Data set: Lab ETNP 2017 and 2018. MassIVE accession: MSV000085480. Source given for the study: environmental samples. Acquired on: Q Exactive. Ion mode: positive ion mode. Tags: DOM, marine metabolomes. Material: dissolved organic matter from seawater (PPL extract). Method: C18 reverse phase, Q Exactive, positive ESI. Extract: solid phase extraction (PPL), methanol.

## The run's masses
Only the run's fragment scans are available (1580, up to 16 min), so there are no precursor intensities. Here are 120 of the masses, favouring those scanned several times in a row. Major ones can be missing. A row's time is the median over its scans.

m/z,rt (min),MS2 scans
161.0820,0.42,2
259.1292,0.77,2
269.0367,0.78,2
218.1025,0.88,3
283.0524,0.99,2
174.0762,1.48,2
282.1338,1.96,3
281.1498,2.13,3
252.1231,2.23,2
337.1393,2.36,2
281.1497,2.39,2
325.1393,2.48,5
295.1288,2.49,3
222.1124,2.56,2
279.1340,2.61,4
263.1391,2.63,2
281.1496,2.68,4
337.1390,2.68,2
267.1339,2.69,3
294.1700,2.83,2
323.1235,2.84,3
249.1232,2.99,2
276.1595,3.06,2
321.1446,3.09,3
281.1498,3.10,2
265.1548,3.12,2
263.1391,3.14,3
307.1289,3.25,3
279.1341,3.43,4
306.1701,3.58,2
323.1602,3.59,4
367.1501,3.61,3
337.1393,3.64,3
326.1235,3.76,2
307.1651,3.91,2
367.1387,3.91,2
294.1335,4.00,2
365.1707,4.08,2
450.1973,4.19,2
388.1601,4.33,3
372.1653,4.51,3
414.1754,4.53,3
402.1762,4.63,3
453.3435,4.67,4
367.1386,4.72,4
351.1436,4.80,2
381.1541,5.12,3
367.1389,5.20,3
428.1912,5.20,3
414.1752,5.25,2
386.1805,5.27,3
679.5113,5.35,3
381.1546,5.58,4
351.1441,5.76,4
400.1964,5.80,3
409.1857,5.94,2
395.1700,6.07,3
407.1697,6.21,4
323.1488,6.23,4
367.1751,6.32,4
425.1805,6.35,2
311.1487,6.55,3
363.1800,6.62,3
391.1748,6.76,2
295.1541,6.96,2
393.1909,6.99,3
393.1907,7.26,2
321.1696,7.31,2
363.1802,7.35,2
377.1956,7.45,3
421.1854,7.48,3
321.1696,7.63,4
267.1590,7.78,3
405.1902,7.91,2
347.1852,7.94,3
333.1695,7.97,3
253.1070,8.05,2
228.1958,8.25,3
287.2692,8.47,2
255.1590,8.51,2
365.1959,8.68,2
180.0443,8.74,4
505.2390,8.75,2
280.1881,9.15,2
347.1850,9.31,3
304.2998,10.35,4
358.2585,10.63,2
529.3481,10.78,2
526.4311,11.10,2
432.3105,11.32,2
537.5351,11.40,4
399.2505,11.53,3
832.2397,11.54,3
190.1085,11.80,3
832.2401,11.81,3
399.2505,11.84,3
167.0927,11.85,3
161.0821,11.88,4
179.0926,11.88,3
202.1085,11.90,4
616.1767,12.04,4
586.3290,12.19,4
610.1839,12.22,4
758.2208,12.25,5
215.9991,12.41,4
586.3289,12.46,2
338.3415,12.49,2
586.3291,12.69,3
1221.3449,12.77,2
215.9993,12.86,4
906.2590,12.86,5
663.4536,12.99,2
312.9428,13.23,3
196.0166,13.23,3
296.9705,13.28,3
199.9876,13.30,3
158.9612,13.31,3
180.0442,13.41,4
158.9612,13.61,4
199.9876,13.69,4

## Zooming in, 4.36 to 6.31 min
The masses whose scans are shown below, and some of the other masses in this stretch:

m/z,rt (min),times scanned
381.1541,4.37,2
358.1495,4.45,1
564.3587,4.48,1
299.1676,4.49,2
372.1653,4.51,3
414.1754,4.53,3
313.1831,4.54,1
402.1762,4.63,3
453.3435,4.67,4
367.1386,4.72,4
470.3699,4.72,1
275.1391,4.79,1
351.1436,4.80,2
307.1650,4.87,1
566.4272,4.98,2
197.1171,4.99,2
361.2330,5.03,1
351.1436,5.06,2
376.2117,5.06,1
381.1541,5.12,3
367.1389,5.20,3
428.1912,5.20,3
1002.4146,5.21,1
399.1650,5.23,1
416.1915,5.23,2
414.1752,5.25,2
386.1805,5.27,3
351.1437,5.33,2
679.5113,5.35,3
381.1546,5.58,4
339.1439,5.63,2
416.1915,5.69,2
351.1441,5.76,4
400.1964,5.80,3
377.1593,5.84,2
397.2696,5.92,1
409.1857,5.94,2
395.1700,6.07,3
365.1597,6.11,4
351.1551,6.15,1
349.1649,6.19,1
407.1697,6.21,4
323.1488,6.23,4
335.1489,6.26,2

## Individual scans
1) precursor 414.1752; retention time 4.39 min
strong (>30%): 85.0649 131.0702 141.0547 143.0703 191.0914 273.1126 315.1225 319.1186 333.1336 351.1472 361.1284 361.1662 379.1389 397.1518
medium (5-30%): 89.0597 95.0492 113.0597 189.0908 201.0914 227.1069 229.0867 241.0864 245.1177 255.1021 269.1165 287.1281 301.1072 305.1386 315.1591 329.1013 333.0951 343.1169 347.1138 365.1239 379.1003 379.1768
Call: C19H28NO9+; most likely C19H24O9 as [M+NH4]+. No structure assigned. (p = 0.98).
Peaks: 379.1389: C19H23O8+ loss of H2O + NH3; 365.1239: C18H21O8+; 361.1284: C19H21O7+ loss of 2 H2O + NH3; 343.1169: C19H19O6+; 333.1336: C18H21O6+; 329.1013: C18H17O6+; 319.1186: C17H19O6+; 315.1225: C18H19O5+; 305.1386: C17H21O5+ loss of C2H7NO4; 301.1072: C17H17O5+; 287.1281: C17H19O4+; 273.1126: C16H17O4+; 269.1165: C17H17O3+; 255.1021: C16H15O3+; 245.1177: C15H17O3+ loss of C4H11NO6; 227.1069: C15H15O2+; 201.0914: C13H13O2+; 191.0914: C8H15O5+; 189.0908: C12H13O2+; 143.0703: C7H11O3+; 141.0547: C7H9O3+; 131.0702: C6H11O3+; 113.0597: C6H9O2+; 95.0492: C6H7O+; 89.0597: C4H9O2+; 85.0649: C5H9O+

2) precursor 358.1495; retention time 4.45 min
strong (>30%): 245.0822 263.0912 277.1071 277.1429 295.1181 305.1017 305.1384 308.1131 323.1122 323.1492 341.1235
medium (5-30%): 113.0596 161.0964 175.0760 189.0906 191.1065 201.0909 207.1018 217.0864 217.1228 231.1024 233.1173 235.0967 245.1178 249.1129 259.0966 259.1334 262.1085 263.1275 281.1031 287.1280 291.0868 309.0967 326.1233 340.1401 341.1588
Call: The ion is C16H24NO8+. (p = 1.00).
Peaks: 341.1235: C16H21O8+ loss of NH3; 340.1401: C16H22NO7+ loss of H2O; 326.1233: C15H20NO7+ loss of CH4O; 323.1122: C16H19O7+ loss of H2O + NH3; 309.0967: C15H17O7+; 308.1131: C15H18NO6+; 305.1017: C16H17O6+ loss of 2 H2O + NH3; 295.1181: C15H19O6+ loss of CH5NO2; 291.0868: C15H15O6+; 277.1071: C15H17O5+; 263.1275: C15H19O4+ loss of CH5NO4; 263.0912: C14H15O5+; 259.0966: C15H15O4+; 249.1129: C14H17O4+ loss of C2H7NO4; 245.1178: C15H17O3+; 235.0967: C13H15O4+ loss of C3H9NO4; 233.1173: C14H17O3+ loss of C2H7NO5; 231.1024: C14H15O3+; 217.1228: C14H17O2+ loss of C2H7NO6; 217.0864: C13H13O3+; 207.1018: C12H15O3+ loss of C4H9NO5; 201.0909: C13H13O2+; 191.1065: C12H15O2+ loss of C4H9NO6; 189.0906: C12H13O2+ loss of C4H11NO6; 175.0760: C11H11O2+ loss of C5H13NO6; 161.0964: C11H13O+ loss of C5H11NO7; 113.0596: C6H9O2+

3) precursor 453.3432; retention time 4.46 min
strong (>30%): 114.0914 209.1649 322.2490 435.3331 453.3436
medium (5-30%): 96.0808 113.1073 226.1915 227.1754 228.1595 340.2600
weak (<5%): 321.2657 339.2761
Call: The ion is C24H45N4O4+. (p = 0.99).
Peaks: 453.3436: C24H45N4O4+ precursor; 435.3331: C24H43N4O3+ loss of H2O; 340.2600: C18H34N3O3+ loss of C6H11NO; 339.2761: C18H35N4O2+ loss of C6H10O2; 322.2490: C18H32N3O2+ loss of C6H13NO2; 228.1595: C12H22NO3+; 227.1754: C12H23N2O2+; 226.1915: C12H24N3O+; 209.1649: C12H21N2O+; 114.0914: C6H12NO+; 113.1073: C6H13N2+; 96.0808: C6H10N+

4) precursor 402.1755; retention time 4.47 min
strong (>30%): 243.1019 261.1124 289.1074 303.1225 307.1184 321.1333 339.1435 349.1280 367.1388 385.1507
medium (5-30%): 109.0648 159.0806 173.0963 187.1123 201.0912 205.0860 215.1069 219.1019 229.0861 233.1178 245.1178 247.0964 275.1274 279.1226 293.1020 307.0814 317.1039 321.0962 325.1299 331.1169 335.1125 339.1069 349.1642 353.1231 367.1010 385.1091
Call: C18H28NO9+; most likely C18H24O9 as [M+NH4]+. No structure assigned. (p = 0.97).
Peaks: 367.1388: C18H23O8+ loss of H2O + NH3; 353.1231: C17H21O8+; 349.1280: C18H21O7+ loss of 2 H2O + NH3; 339.1435: C17H23O7+ loss of CH5NO2; 339.1069: C16H19O8+; 335.1125: C17H19O7+; 331.1169: C18H19O6+; 321.1333: C17H21O6+; 321.0962: C16H17O7+; 307.1184: C16H19O6+; 307.0814: C15H15O7+; 303.1225: C17H19O5+; 293.1020: C15H17O6+; 289.1074: C16H17O5+; 279.1226: C15H19O5+ loss of C3H9NO4; 275.1274: C16H19O4+; 261.1124: C15H17O4+; 245.1178: C15H17O3+; 243.1019: C15H15O3+; 233.1178: C14H17O3+ loss of C4H11NO6; 219.1019: C13H15O3+ loss of C5H13NO6; 215.1069: C14H15O2+; 205.0860: C12H13O3+ loss of C6H15NO6; 201.0912: C13H13O2+; 187.1123: C13H15O+; 173.0963: C12H13O+; 159.0806: C11H11O+; 109.0648: C7H9O+

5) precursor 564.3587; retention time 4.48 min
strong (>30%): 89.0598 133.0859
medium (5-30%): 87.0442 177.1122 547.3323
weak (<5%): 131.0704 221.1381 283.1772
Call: Level 2: dodecaethylene glycol | C24H50O13 | [M+NH4]+ | OCCOCCOCCOCCOCCOCCOCCOCCOCCOCCOCCOCCO.
Peaks: 547.3323: C24H51O13+ loss of NH3; 221.1381: C10H21O5+ from *CCOCCOCCOCCOCCO; 177.1122: C8H17O4+ from *CCOCCOCCOCCO; 133.0859: C6H13O3+ from *CCOCCOCCO; 131.0704: C6H11O3+; 89.0598: C4H9O2+ from *CCOCCO; 87.0442: C4H7O2+

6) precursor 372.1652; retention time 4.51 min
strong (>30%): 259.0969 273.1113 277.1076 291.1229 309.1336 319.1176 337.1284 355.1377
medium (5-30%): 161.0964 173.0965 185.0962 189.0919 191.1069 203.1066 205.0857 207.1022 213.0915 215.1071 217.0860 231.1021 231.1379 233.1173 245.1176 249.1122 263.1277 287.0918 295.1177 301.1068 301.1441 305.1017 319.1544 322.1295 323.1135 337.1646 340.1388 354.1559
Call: The ion is C17H26NO8+. (p = 1.00).
Peaks: 340.1388: C16H22NO7+ loss of CH4O; 337.1284: C17H21O7+ loss of H2O + NH3; 323.1135: C16H19O7+; 322.1295: C16H20NO6+; 319.1176: C17H19O6+ loss of 2 H2O + NH3; 309.1336: C16H21O6+ loss of CH5NO2; 305.1017: C16H17O6+; 301.1068: C17H17O5+; 295.1177: C15H19O6+ loss of C2H7NO2; 291.1229: C16H19O5+; 287.0918: C16H15O5+; 277.1076: C15H17O5+; 273.1113: C16H17O4+; 263.1277: C15H19O4+ loss of C2H7NO4; 259.0969: C15H15O4+; 249.1122: C14H17O4+ loss of C3H9NO4; 245.1176: C15H17O3+; 233.1173: C14H17O3+ loss of C3H9NO5; 231.1379: C15H19O2+ loss of C2H7NO6; 231.1021: C14H15O3+; 215.1071: C14H15O2+; 213.0915: C14H13O2+; 207.1022: C12H15O3+ loss of C5H11NO5; 205.0857: C12H13O3+ loss of C5H13NO5; 203.1066: C13H15O2+ loss of C4H11NO6; 191.1069: C12H15O2+ loss of C5H11NO6; 189.0919: C12H13O2+ loss of C5H13NO6; 185.0962: C13H13O+; 173.0965: C12H13O+ loss of C5H13NO7; 161.0964: C11H13O+

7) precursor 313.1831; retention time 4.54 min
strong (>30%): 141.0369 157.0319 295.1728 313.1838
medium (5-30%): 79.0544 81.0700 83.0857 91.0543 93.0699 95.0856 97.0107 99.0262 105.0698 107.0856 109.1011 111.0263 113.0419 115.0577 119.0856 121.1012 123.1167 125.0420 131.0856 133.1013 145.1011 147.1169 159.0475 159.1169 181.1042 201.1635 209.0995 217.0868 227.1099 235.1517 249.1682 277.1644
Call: Ion formula probably C17H29O3S+. (p = 0.85).
Peaks: 313.1838: C17H29O3S+ precursor; 295.1728: C17H27O2S+ loss of H2O; 235.1517: C15H23S+ loss of C2H6O3; 227.1099: C12H19O2S+ loss of C5H10O; 209.0995: C12H17OS+ loss of C5H12O2; 201.1635: C15H21+; 181.1042: C11H17S+ loss of C6H12O3; 159.1169: C12H15+; 159.0475: C7H11O2S+ loss of C10H18O; 157.0319: C7H9O2S+ loss of C10H20O; 147.1169: C11H15+ loss of C6H14O3S; 145.1011: C11H13+; 141.0369: C7H9OS+ loss of C10H20O2; 133.1013: C10H13+ loss of C7H16O3S; 131.0856: C10H11+; 125.0420: C7H9S+ loss of C10H20O3; 123.1167: C9H15+ loss of C8H14O3S; 121.1012: C9H13+ loss of C8H16O3S; 119.0856: C9H11+ loss of C8H18O3S; 115.0577: C6H11S+ loss of C11H18O3; 113.0419: C6H9S+; 111.0263: C6H7S+; 109.1011: C8H13+; 107.0856: C8H11+; 105.0698: C8H9+; 99.0262: C5H7S+; 97.0107: C5H5S+; 95.0856: C7H11+; 93.0699: C7H9+; 91.0543: C7H7+; 83.0857: C6H11+; 81.0700: C6H9+; 79.0544: C6H7+

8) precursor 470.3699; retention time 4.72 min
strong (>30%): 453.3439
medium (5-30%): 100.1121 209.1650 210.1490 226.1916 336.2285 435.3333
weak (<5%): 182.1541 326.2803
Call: [M+NH4]+ of C24H44N4O4; best candidate, uncertain: O=C1CCCCC(=O)NCCCCCCNC(=O)CCCCC(=O)NCCCCCCN1. (p = 0.68).
Peaks: 453.3439: C24H45N4O4+ loss of NH3; 435.3333: C24H43N4O3+ loss of H2O + NH3; 226.1916: C12H24N3O+; 210.1490: C12H20NO2+; 209.1650: C12H21N2O+; 182.1541: C11H20NO+; 100.1121: C6H14N+
Ranked candidates for C24H44N4O4 [M+NH4]+: O=C1CCCCC(=O)NCCCCCCNC(=O)CCCCC(=O)NCCCCCCN1 0.68; other 0.32

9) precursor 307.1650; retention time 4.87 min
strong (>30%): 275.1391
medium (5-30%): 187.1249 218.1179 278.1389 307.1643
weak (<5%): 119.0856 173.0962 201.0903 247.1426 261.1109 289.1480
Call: The ion is C16H23N2O4+. This scan alone may not settle the call. (p = 0.95).
Peaks: 307.1643: C16H23N2O4+ precursor; 278.1389: C15H20NO4+ loss of CH3N; 275.1391: C15H19N2O3+ loss of CH4O; 218.1179: C13H16NO2+ loss of C3H7NO2

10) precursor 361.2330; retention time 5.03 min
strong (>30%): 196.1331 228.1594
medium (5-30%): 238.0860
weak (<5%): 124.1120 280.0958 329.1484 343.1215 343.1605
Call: Tentative formulas, best first: C17H33N2O6+, score 0.36. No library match.

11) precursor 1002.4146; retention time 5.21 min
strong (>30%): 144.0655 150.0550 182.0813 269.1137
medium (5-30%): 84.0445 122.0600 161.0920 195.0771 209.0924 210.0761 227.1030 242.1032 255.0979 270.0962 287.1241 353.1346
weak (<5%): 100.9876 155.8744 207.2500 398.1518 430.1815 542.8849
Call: By mass alone: 161.0920 C6H13N2O3+, 144.0655 C6H10NO3+, 122.0600 C7H8NO+, 84.0445 C4H6NO+. Often a marker: 84.0445 (glutamate or glutamine fragment); isomers are possible. Formula: undetermined. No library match.

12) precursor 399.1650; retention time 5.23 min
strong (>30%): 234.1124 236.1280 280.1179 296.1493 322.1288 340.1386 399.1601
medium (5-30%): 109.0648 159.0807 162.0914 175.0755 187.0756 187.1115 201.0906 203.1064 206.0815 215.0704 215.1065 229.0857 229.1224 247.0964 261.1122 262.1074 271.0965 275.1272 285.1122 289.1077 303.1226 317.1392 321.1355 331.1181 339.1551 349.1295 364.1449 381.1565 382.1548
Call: Ion formula probably C19H27O9+. Another ion of the same compound would help confirm this.

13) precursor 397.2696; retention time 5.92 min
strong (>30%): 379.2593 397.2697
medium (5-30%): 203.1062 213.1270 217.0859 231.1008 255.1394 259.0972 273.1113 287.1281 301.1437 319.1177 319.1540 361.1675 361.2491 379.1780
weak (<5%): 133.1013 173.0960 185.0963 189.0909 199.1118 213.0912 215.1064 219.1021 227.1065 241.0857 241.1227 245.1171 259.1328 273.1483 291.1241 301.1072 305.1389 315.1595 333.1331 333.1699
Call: Ion formula probably C21H37N2O5+. Another ion of the same compound would help confirm this.

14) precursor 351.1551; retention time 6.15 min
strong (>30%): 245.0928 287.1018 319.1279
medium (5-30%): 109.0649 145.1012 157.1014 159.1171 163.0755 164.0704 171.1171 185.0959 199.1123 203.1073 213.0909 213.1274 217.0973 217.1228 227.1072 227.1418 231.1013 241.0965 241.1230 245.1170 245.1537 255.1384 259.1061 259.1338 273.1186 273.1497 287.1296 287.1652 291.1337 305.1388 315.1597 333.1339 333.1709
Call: Precursor loses CH4O to 319.1279, C2H4O2 to 291.1337. By mass alone: 171.1171 C13H15+, 159.1171 C12H15+, 157.1014 C12H13+, 145.1012 C11H13+, 109.0649 C7H9O+. Formula: undetermined. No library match.

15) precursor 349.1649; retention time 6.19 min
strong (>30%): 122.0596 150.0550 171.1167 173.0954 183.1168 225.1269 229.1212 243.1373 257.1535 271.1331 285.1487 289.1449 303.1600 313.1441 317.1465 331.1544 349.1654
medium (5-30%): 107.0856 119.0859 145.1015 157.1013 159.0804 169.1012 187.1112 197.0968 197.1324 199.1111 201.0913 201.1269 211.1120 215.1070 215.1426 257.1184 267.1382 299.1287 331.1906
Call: The ion is C19H25O6+. (p = 1.00).
Peaks: 349.1654: C19H25O6+ precursor; 331.1544: C19H23O5+ loss of H2O; 313.1441: C19H21O4+ loss of 2 H2O; 303.1600: C18H23O4+ loss of CH2O2; 299.1287: C18H19O4+; 285.1487: C18H21O3+ loss of CH2O2 + H2O; 271.1331: C17H19O3+ loss of C2H6O3; 267.1382: C18H19O2+; 257.1535: C17H21O2+ loss of C2H4O4; 243.1373: C16H19O2+ loss of C3H6O4; 225.1269: C16H17O+ loss of C3H8O5; 215.1426: C15H19O+ loss of C4H6O5; 215.1070: C14H15O2+ loss of C5H10O4; 211.1120: C15H15O+ loss of C4H10O5; 201.1269: C14H17O+ loss of C5H8O5; 201.0913: C13H13O2+ loss of C6H12O4; 199.1111: C14H15O+ loss of C5H10O5; 197.1324: C15H17+ loss of C4H8O6; 197.0968: C14H13O+ loss of C5H12O5; 187.1112: C13H15O+ loss of C6H10O5; 183.1168: C14H15+ loss of C5H10O6; 173.0954: C12H13O+ loss of C7H12O5; 171.1167: C13H15+ loss of C6H10O6; 169.1012: C13H13+ loss of C6H12O6; 159.0804: C11H11O+ loss of C8H14O5; 157.1013: C12H13+ loss of C7H12O6; 145.1015: C11H13+; 119.0859: C9H11+; 107.0856: C8H11+

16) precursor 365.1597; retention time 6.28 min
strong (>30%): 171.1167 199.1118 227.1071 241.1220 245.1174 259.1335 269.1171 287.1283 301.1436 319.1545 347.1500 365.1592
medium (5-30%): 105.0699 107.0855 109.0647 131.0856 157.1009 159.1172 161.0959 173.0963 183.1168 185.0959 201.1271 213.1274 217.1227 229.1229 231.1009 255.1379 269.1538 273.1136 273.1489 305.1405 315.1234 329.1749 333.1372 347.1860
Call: The ion is C19H25O7+. (p = 1.00).
Peaks: 365.1592: C19H25O7+ precursor; 347.1500: C19H23O6+ loss of H2O; 319.1545: C18H23O5+ loss of CH2O2; 315.1234: C18H19O5+; 301.1436: C18H21O4+ loss of CH2O2 + H2O; 287.1283: C17H19O4+ loss of C2H6O3; 273.1489: C17H21O3+ loss of C2H4O4; 269.1538: C18H21O2+ loss of CH4O5; 269.1171: C17H17O3+; 259.1335: C16H19O3+ loss of C3H6O4; 255.1379: C17H19O2+ loss of C2H6O5; 245.1174: C15H17O3+ loss of C4H8O4; 241.1220: C16H17O2+ loss of C3H8O5; 231.1009: C14H15O3+ loss of C5H10O4; 229.1229: C15H17O2+ loss of C4H8O5; 227.1071: C15H15O2+ loss of C4H10O5; 217.1227: C14H17O2+ loss of C5H8O5; 213.1274: C15H17O+ loss of C4H8O6; 201.1271: C14H17O+ loss of C5H8O6; 199.1118: C14H15O+ loss of C5H10O6; 185.0959: C13H13O+ loss of C6H12O6; 183.1168: C14H15+ loss of C5H10O7; 173.0963: C12H13O+ loss of C7H12O6; 171.1167: C13H15+ loss of C6H10O7; 161.0959: C11H13O+; 159.1172: C12H15+; 157.1009: C12H13+; 131.0856: C10H11+; 109.0647: C7H9O+; 107.0855: C8H11+; 105.0699: C8H9+

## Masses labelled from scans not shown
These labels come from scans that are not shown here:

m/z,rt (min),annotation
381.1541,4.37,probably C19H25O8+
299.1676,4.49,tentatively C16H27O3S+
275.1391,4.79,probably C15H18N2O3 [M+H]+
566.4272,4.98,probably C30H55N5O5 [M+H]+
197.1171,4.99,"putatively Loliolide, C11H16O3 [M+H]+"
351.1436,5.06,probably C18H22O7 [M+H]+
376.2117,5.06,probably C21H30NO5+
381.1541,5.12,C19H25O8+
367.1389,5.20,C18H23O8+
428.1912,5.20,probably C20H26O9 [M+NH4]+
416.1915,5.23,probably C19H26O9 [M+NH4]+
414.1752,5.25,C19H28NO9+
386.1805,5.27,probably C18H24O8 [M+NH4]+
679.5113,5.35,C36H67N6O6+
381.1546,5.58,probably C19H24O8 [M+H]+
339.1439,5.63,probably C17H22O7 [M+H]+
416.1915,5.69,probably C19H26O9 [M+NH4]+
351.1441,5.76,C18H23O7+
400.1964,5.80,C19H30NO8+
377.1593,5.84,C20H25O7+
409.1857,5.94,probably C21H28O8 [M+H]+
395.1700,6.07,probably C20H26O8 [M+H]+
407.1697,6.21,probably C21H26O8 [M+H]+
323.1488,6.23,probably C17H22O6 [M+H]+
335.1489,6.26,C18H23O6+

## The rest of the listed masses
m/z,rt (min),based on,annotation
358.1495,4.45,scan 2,C16H24NO8+
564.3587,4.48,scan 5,"putatively dodecaethylene glycol, C24H50O13 [M+NH4]+, usually a lab contaminant"
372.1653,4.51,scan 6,C17H26NO8+
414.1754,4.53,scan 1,probably C19H24O9 [M+NH4]+
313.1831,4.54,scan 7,tentatively C17H29O3S+
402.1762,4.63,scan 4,probably C18H24O9 [M+NH4]+
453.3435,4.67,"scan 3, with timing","probably [M+H]+ of the molecule that gives 470.3699 (tentatively O=C1CCCCC(=O)NCCCCCCNC(=O)CCCCC(=O)NCCCCCCN1), usually a lab contaminant"
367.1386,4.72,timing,probably [M+H-H2O]+ of the molecule that gives 402.1762 (C18H24O9)
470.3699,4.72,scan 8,"tentatively O=C1CCCCC(=O)NCCCCCCNC(=O)CCCCC(=O)NCCCCCCN1, C24H44N4O4 [M+NH4]+, usually a lab contaminant"
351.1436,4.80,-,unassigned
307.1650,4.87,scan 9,probably C16H23N2O4+
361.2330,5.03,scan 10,unassigned
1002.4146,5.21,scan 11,unassigned
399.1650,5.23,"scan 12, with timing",probably [M+H]+ of the molecule that gives 416.1915 (C19H26O9)
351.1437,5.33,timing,probably [M+H-H2O]+ of the molecule that gives 386.1805 (C18H24O8)
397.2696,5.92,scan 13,tentatively C21H37N2O5+
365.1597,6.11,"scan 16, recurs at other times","C19H25O7+ (perhaps background, or a peak's tail)"
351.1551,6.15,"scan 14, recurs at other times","unassigned (perhaps background, or a peak's tail)"
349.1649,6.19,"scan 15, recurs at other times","C19H25O6+ (perhaps background, or a peak's tail)"

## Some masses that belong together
- At 4.63 min, 2 masses probably come from one molecule, C18H24O9: 402.1762 [M+NH4]+ and 367.1386 [M+H-H2O]+.
- At 4.72 min, 2 masses probably come from one molecule, tentatively O=C1CCCCC(=O)NCCCCCCNC(=O)CCCCC(=O)NCCCCCCN1 (C24H44N4O4), usually a lab contaminant: 470.3699 [M+NH4]+ and 453.3435 [M+H]+.
- At 5.23 min, 2 masses probably come from one molecule, C19H26O9: 416.1915 [M+NH4]+ and 399.1650 [M+H]+.
- At 5.27 min, 2 masses probably come from one molecule, C18H24O8: 386.1805 [M+NH4]+ and 351.1437 [M+H-H2O]+.